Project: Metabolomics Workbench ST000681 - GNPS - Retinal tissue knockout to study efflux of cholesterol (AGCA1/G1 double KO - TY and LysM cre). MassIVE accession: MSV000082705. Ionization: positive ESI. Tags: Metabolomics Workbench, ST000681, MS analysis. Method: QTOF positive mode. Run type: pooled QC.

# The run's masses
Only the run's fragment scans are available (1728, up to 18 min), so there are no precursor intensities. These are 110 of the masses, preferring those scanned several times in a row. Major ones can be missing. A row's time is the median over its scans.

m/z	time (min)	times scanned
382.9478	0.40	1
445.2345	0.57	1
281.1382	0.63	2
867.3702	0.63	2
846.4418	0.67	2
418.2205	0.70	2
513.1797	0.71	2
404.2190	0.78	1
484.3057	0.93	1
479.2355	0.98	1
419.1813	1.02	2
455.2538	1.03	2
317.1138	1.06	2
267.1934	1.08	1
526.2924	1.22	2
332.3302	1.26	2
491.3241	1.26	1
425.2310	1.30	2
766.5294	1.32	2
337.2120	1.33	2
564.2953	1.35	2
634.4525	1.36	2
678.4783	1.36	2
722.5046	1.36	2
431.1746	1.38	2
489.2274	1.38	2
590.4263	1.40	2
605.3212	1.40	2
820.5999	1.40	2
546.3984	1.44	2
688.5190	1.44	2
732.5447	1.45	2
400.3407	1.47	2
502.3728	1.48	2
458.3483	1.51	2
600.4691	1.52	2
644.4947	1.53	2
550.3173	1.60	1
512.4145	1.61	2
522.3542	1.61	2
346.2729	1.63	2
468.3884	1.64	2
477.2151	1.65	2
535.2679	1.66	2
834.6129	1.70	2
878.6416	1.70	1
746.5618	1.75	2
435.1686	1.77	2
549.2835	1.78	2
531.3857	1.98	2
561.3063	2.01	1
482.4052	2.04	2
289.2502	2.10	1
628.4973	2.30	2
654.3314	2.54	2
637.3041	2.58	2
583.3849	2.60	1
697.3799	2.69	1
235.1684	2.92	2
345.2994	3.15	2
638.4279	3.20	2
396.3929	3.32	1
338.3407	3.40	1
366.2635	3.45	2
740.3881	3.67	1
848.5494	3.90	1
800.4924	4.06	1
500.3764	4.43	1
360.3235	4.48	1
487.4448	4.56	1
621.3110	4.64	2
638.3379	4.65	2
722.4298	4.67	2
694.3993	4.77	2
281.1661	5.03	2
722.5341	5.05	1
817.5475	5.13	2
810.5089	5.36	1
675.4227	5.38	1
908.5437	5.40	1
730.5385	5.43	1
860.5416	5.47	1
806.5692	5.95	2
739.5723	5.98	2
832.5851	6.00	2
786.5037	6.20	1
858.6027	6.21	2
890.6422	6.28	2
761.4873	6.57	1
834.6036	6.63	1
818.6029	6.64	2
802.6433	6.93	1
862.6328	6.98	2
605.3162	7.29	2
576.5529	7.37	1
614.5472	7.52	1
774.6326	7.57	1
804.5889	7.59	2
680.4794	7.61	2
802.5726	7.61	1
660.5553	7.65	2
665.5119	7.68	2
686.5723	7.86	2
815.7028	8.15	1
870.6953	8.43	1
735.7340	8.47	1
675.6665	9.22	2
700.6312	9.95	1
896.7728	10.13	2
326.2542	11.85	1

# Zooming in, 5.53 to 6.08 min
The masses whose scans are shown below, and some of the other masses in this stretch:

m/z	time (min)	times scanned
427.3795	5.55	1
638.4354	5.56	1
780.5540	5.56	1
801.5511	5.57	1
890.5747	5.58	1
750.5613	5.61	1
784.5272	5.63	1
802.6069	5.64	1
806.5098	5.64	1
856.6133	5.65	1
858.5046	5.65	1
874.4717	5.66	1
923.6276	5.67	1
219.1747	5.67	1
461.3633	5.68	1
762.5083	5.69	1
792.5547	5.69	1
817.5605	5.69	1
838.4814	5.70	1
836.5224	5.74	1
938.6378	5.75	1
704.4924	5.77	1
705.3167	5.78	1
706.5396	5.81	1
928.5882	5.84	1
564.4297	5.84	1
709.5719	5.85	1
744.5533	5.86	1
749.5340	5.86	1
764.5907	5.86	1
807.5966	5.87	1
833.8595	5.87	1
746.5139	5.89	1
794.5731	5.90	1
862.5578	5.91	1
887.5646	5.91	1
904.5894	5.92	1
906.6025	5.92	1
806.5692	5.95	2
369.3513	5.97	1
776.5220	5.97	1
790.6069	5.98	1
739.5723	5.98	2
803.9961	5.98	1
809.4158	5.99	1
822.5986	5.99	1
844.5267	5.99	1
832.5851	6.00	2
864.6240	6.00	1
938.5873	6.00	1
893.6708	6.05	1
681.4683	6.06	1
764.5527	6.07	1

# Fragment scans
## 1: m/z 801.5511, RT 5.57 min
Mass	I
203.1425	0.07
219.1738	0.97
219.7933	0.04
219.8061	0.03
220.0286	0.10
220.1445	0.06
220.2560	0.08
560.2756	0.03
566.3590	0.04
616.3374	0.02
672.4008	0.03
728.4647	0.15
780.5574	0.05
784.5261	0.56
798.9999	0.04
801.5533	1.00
[M+NH4]+ of C48H69N3O6; best candidate, uncertain: Irganox 3114, CC(C)(C)c1cc(Cn2c(=O)n(Cc3cc(C(C)(C)C)c(O)c(C(C)(C)C)c3)c(=O)n(Cc3cc(C(C)(C)C)c(O)c(C(C)(C)C)c3)c2=O)cc(C(C)(C)C)c1O.
Fragment ions:
- 801.5533 = precursor
- 784.5261 = C48H70N3O6+ (loss of NH3)
- 728.4647 = C44H62N3O6+ (loss of C4H11N)
- 220.1445 = C12H18N3O+
- 219.1738 = C15H23O+
- 203.1425 = C14H19O+
Possible structures for C48H69N3O6 [M+NH4]+ (probability):
- Irganox 3114, CC(C)(C)c1cc(Cn2c(=O)n(Cc3cc(C(C)(C)C)c(O)c(C(C)(C)C)c3)c(=O)n(Cc3cc(C(C)(C)C)c(O)c(C(C)(C)C)c3)c2=O)cc(C(C)(C)C)c1O 66%
- other 34%

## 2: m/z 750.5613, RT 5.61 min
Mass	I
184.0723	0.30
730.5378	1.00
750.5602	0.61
Best ion formula, uncertain: C40H81NO9P+. This scan alone may not settle the call.

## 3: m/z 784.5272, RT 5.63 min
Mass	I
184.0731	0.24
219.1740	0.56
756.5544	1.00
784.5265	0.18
Appears at about the same time as scan 1, and the two masses fit one molecule, C48H69N3O6, as [M+NH4]+ there and [M+H]+ here. The ion is then C48H70N3O6+.

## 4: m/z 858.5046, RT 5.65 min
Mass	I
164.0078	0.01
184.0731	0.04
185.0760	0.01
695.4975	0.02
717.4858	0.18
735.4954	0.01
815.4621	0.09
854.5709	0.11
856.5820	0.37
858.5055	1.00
Best ion formula, uncertain: C49H74NNaO8P+.

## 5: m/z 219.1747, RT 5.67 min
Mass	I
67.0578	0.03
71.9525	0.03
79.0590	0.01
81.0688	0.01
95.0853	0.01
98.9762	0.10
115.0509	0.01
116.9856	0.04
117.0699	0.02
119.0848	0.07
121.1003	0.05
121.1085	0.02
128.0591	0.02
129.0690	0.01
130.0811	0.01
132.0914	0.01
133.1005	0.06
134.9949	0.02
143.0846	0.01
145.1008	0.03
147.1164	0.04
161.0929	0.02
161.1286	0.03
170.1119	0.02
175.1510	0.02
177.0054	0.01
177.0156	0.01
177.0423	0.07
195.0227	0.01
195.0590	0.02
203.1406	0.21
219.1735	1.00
Ion C15H23O+, likely [M+H]+ of C15H22O; structure open.

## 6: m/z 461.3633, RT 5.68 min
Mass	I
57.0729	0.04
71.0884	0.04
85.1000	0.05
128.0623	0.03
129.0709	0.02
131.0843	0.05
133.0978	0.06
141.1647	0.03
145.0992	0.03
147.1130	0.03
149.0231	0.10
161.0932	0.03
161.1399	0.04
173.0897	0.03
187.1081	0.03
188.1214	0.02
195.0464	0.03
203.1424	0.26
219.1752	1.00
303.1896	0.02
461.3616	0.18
Ion formula C29H49O4+; adduct and structure open. This scan alone may not settle the call.
Fragment ions:
- 461.3616 = precursor
- 219.1752 = C15H23O+
- 203.1424 = C14H19O+
- 149.0231 = C8H5O3+
- 131.0843 = C10H11+
- 85.1000 = C6H13+

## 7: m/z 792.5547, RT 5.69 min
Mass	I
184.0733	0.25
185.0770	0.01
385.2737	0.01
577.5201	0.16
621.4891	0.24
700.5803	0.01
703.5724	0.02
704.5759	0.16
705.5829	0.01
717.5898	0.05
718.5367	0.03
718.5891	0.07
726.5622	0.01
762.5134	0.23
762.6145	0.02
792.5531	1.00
Best ion formula, uncertain: C45H79NO8P+. This scan alone may not settle the call.
Fragment ions:
- 792.5531 = precursor
- 762.5134 = C44H75O8P+•
- 704.5759 = C43H79NO4P+ (loss of C2O4)
- 621.4891 = C41H65O4+
- 577.5201 = C37H69O4+
- 184.0733 = C5H15NO4P+

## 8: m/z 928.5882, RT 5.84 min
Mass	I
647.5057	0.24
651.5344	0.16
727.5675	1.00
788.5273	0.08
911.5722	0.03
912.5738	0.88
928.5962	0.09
Best ion formula, uncertain: C49H87NO13P+. This scan alone may not settle the call.
Fragment ions:
- 928.5962 = precursor
- 912.5738 = C49H85O13P+•
- 727.5675 = C42H79O9+
- 647.5057 = C36H71O9+

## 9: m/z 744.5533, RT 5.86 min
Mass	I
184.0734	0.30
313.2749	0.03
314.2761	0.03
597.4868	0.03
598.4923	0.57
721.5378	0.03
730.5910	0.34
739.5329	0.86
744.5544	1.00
Best ion formula, uncertain: C41H79NO8P+.

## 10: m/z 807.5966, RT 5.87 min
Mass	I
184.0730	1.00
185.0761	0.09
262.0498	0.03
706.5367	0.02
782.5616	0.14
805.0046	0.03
Tentatively the lipid SM 41:6;O3 (C46H83N2O7P, [M+H]+).
Fragment ions:
- 184.0730 = C5H15NO4P+

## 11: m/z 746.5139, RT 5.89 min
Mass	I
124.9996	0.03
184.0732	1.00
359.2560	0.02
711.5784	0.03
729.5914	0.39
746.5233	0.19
Best ion formula, uncertain: C43H73NO7P+. This scan alone may not settle the call.
Fragment ions:
- 184.0732 = C5H15NO4P+

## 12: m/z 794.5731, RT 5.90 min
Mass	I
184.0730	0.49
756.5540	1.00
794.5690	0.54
Best ion formula, uncertain: C45H81NO8P+.
Fragment ions:
- 794.5690 = precursor
- 756.5540 = C42H79NO8P+ (loss of C3H2)
- 184.0730 = C5H15NO4P+

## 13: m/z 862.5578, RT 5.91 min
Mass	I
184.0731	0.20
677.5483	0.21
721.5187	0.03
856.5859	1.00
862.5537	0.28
Best ion formula, uncertain: C48H81NO10P+. Some main peaks are unassigned, so the spectrum may be mixed.

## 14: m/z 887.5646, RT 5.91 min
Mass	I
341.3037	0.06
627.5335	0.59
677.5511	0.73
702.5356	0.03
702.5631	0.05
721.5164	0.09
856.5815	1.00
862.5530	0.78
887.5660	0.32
Best ion formula, uncertain: C47H84O13P+.
Fragment ions:
- 887.5660 = precursor
- 862.5530 = C45H83O13P+•
- 721.5164 = C42H74O7P+
- 627.5335 = C41H71O4+
- 341.3037 = C21H41O3+

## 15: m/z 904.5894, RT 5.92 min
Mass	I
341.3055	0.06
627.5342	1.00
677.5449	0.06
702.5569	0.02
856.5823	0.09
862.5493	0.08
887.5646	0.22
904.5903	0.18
[M+NH4]+ of PI 38:4, C47H83O13P (rule-based lipid annotation). Sum composition; the individual chains are not resolved.
Fragment ions:
- 904.5903 = precursor
- 887.5646 = C47H84O13P+ (loss of NH3)
- 627.5342 = C41H71O4+
- 341.3055 = C21H41O3+

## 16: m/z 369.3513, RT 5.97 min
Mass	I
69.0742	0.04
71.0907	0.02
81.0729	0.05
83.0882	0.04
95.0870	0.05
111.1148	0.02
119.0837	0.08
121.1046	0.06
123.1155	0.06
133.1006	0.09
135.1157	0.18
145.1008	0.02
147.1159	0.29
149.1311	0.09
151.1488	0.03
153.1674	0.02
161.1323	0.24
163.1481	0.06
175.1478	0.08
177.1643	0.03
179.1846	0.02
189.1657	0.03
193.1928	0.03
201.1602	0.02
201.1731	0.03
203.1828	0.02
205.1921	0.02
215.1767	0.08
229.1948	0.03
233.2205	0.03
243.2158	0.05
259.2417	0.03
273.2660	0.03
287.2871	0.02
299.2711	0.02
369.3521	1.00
[M+H-H2O]+ of C27H46O; best candidate, uncertain: Cholesterol, CC(C)CCCC(C)C1CCC2C3CC=C4CC(O)CCC4(C)C3CCC12C. This scan alone may not settle the call.
Fragment ions:
- 369.3521 = precursor
- 299.2711 = C22H35+ (loss of C5H10)
- 259.2417 = C19H31+
- 229.1948 = C17H25+
- 177.1643 = C13H21+
- 175.1478 = C13H19+
- 163.1481 = C12H19+
- 161.1323 = C12H17+
- 151.1488 = C11H19+
- 147.1159 = C11H15+
- 145.1008 = C11H13+
- 135.1157 = C10H15+
- 133.1006 = C10H13+
Possible structures for C27H46O [M+H-H2O]+ (probability):
- Cholesterol, CC(C)CCCC(C)C1CCC2C3CC=C4CC(O)CCC4(C)C3CCC12C 56%
- other 44%

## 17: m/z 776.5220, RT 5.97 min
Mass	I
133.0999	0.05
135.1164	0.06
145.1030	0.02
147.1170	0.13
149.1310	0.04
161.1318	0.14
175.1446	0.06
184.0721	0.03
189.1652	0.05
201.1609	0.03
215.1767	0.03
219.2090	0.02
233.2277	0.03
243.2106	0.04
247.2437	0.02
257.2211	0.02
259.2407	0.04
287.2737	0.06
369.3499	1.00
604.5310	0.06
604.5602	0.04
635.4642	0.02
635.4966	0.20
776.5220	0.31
Best ion formula, uncertain: C44H75NO8P+.
Fragment ions:
- 776.5220 = precursor
- 604.5310 = C38H70NO4+
- 369.3499 = C27H45+
- 287.2737 = C21H35+
- 243.2106 = C18H27+
- 161.1318 = C12H17+
- 147.1170 = C11H15+
- 135.1164 = C10H15+
- 133.0999 = C10H13+

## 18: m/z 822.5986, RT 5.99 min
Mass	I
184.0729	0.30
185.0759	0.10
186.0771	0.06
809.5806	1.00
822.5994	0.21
Best ion formula, uncertain: C47H85NO8P+. This scan alone may not settle the call. Some main peaks are unassigned, so the spectrum may be mixed.

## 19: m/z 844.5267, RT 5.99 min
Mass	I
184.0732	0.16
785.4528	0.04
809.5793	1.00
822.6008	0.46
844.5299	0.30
Best ion formula, uncertain: C46H80KNO8P+. This ion alone may not settle the call. Some main peaks are unassigned, so the spectrum may be mixed.

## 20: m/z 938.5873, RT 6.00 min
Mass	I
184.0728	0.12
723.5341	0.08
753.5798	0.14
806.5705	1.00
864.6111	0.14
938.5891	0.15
Tentatively the lipid PS 48:11 (C54H84NO10P, [M+H]+).
Fragment ions:
- 938.5891 = precursor
- 184.0728 = C5H15NO4P+

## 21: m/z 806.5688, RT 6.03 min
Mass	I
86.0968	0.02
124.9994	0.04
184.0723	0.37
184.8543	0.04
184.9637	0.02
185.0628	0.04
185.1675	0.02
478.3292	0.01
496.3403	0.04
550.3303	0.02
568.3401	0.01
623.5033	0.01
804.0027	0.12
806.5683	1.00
[M+H]+ of PC 38:6, C46H80NO8P (rule-based lipid annotation). Only the total of carbons and double bonds is known.
Fragment ions:
- 806.5683 = precursor
- 550.3303 = C30H49NO6P+
- 184.0723 = C5H15NO4P+
- 124.9994 = C2H6O4P+
- 86.0968 = C5H12N+

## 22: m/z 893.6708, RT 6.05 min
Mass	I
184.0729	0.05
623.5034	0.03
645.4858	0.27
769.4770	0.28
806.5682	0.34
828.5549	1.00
Best ion formula, uncertain: C51H94N2O8P+. This scan alone may not settle the call. Some main peaks are unassigned, so the spectrum may be mixed.

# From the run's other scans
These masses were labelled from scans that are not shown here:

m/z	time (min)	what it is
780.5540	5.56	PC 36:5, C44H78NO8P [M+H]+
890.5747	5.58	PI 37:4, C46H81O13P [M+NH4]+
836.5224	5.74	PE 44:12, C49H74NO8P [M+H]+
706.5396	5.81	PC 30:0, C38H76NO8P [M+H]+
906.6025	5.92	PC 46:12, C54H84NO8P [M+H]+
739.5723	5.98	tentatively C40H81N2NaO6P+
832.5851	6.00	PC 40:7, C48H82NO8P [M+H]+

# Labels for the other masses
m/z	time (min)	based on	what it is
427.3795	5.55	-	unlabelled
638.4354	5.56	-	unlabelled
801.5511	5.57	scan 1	tentatively Irganox 3114, C48H69N3O6 [M+NH4]+, usually a lab contaminant
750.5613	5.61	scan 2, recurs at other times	tentatively C40H81NO9P+ (perhaps background, or a peak's tail)
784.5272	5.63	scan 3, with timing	probably [M+H]+ of the molecule that gives 801.5511 (tentatively Irganox 3114), usually a lab contaminant
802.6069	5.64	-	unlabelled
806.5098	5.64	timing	probably [M+Na]+ of the molecule that gives 801.5511 (tentatively Irganox 3114), usually a lab contaminant
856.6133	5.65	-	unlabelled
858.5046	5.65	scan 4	tentatively C49H74NNaO8P+
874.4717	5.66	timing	probably [M+K]+ of the molecule that gives 836.5224 (PE 44:12)
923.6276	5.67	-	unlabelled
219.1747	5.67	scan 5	probably C15H22O [M+H]+
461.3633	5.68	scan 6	probably C29H49O4+
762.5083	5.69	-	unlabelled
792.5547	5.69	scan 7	tentatively C45H79NO8P+
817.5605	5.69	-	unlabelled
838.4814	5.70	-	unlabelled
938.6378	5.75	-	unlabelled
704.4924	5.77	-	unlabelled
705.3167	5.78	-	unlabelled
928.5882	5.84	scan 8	tentatively C49H87NO13P+
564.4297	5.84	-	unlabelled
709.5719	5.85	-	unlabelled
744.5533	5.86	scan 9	tentatively C41H79NO8P+
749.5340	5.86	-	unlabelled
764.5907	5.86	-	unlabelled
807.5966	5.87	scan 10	tentatively SM 41:6;O3, C46H83N2O7P [M+H]+
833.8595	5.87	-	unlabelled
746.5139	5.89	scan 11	tentatively C43H73NO7P+
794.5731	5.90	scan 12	tentatively C45H81NO8P+
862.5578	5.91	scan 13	tentatively C48H81NO10P+ (the spectrum may be mixed)
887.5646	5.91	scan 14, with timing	probably [M+H]+ of the molecule that gives 904.5894 (PI 38:4)
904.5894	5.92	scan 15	PI 38:4, C47H83O13P [M+NH4]+
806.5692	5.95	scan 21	PC 38:6, C46H80NO8P [M+H]+
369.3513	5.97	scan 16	tentatively Cholesterol, C27H46O [M+H-H2O]+
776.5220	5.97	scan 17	tentatively C44H75NO8P+
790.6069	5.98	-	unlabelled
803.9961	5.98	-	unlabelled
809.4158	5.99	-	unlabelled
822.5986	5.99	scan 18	tentatively C47H85NO8P+ (the spectrum may be mixed)
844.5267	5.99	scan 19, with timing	probably [M+K]+ of the molecule that gives 806.5692 (PC 38:6)
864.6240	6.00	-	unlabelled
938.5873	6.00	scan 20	tentatively PS 48:11, C54H84NO10P [M+H]+
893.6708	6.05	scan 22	tentatively C51H94N2O8P+ (the spectrum may be mixed)
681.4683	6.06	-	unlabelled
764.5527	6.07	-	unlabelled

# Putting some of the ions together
- At 5.57 min, 3 masses probably come from one molecule, tentatively Irganox 3114 (C48H69N3O6), usually a lab contaminant: 801.5511 [M+NH4]+, 784.5272 [M+H]+ and 806.5098 [M+Na]+.
- At 5.74 min, 2 masses probably come from one molecule, PE 44:12 (C49H74NO8P): 836.5224 [M+H]+ and 874.4717 [M+K]+.
- At 5.92 min, 2 masses probably come from one molecule, PI 38:4 (C47H83O13P): 904.5894 [M+NH4]+ and 887.5646 [M+H]+.
- At 5.95 min, 2 masses probably come from one molecule, PC 38:6 (C46H80NO8P): 806.5692 [M+H]+ and 844.5267 [M+K]+.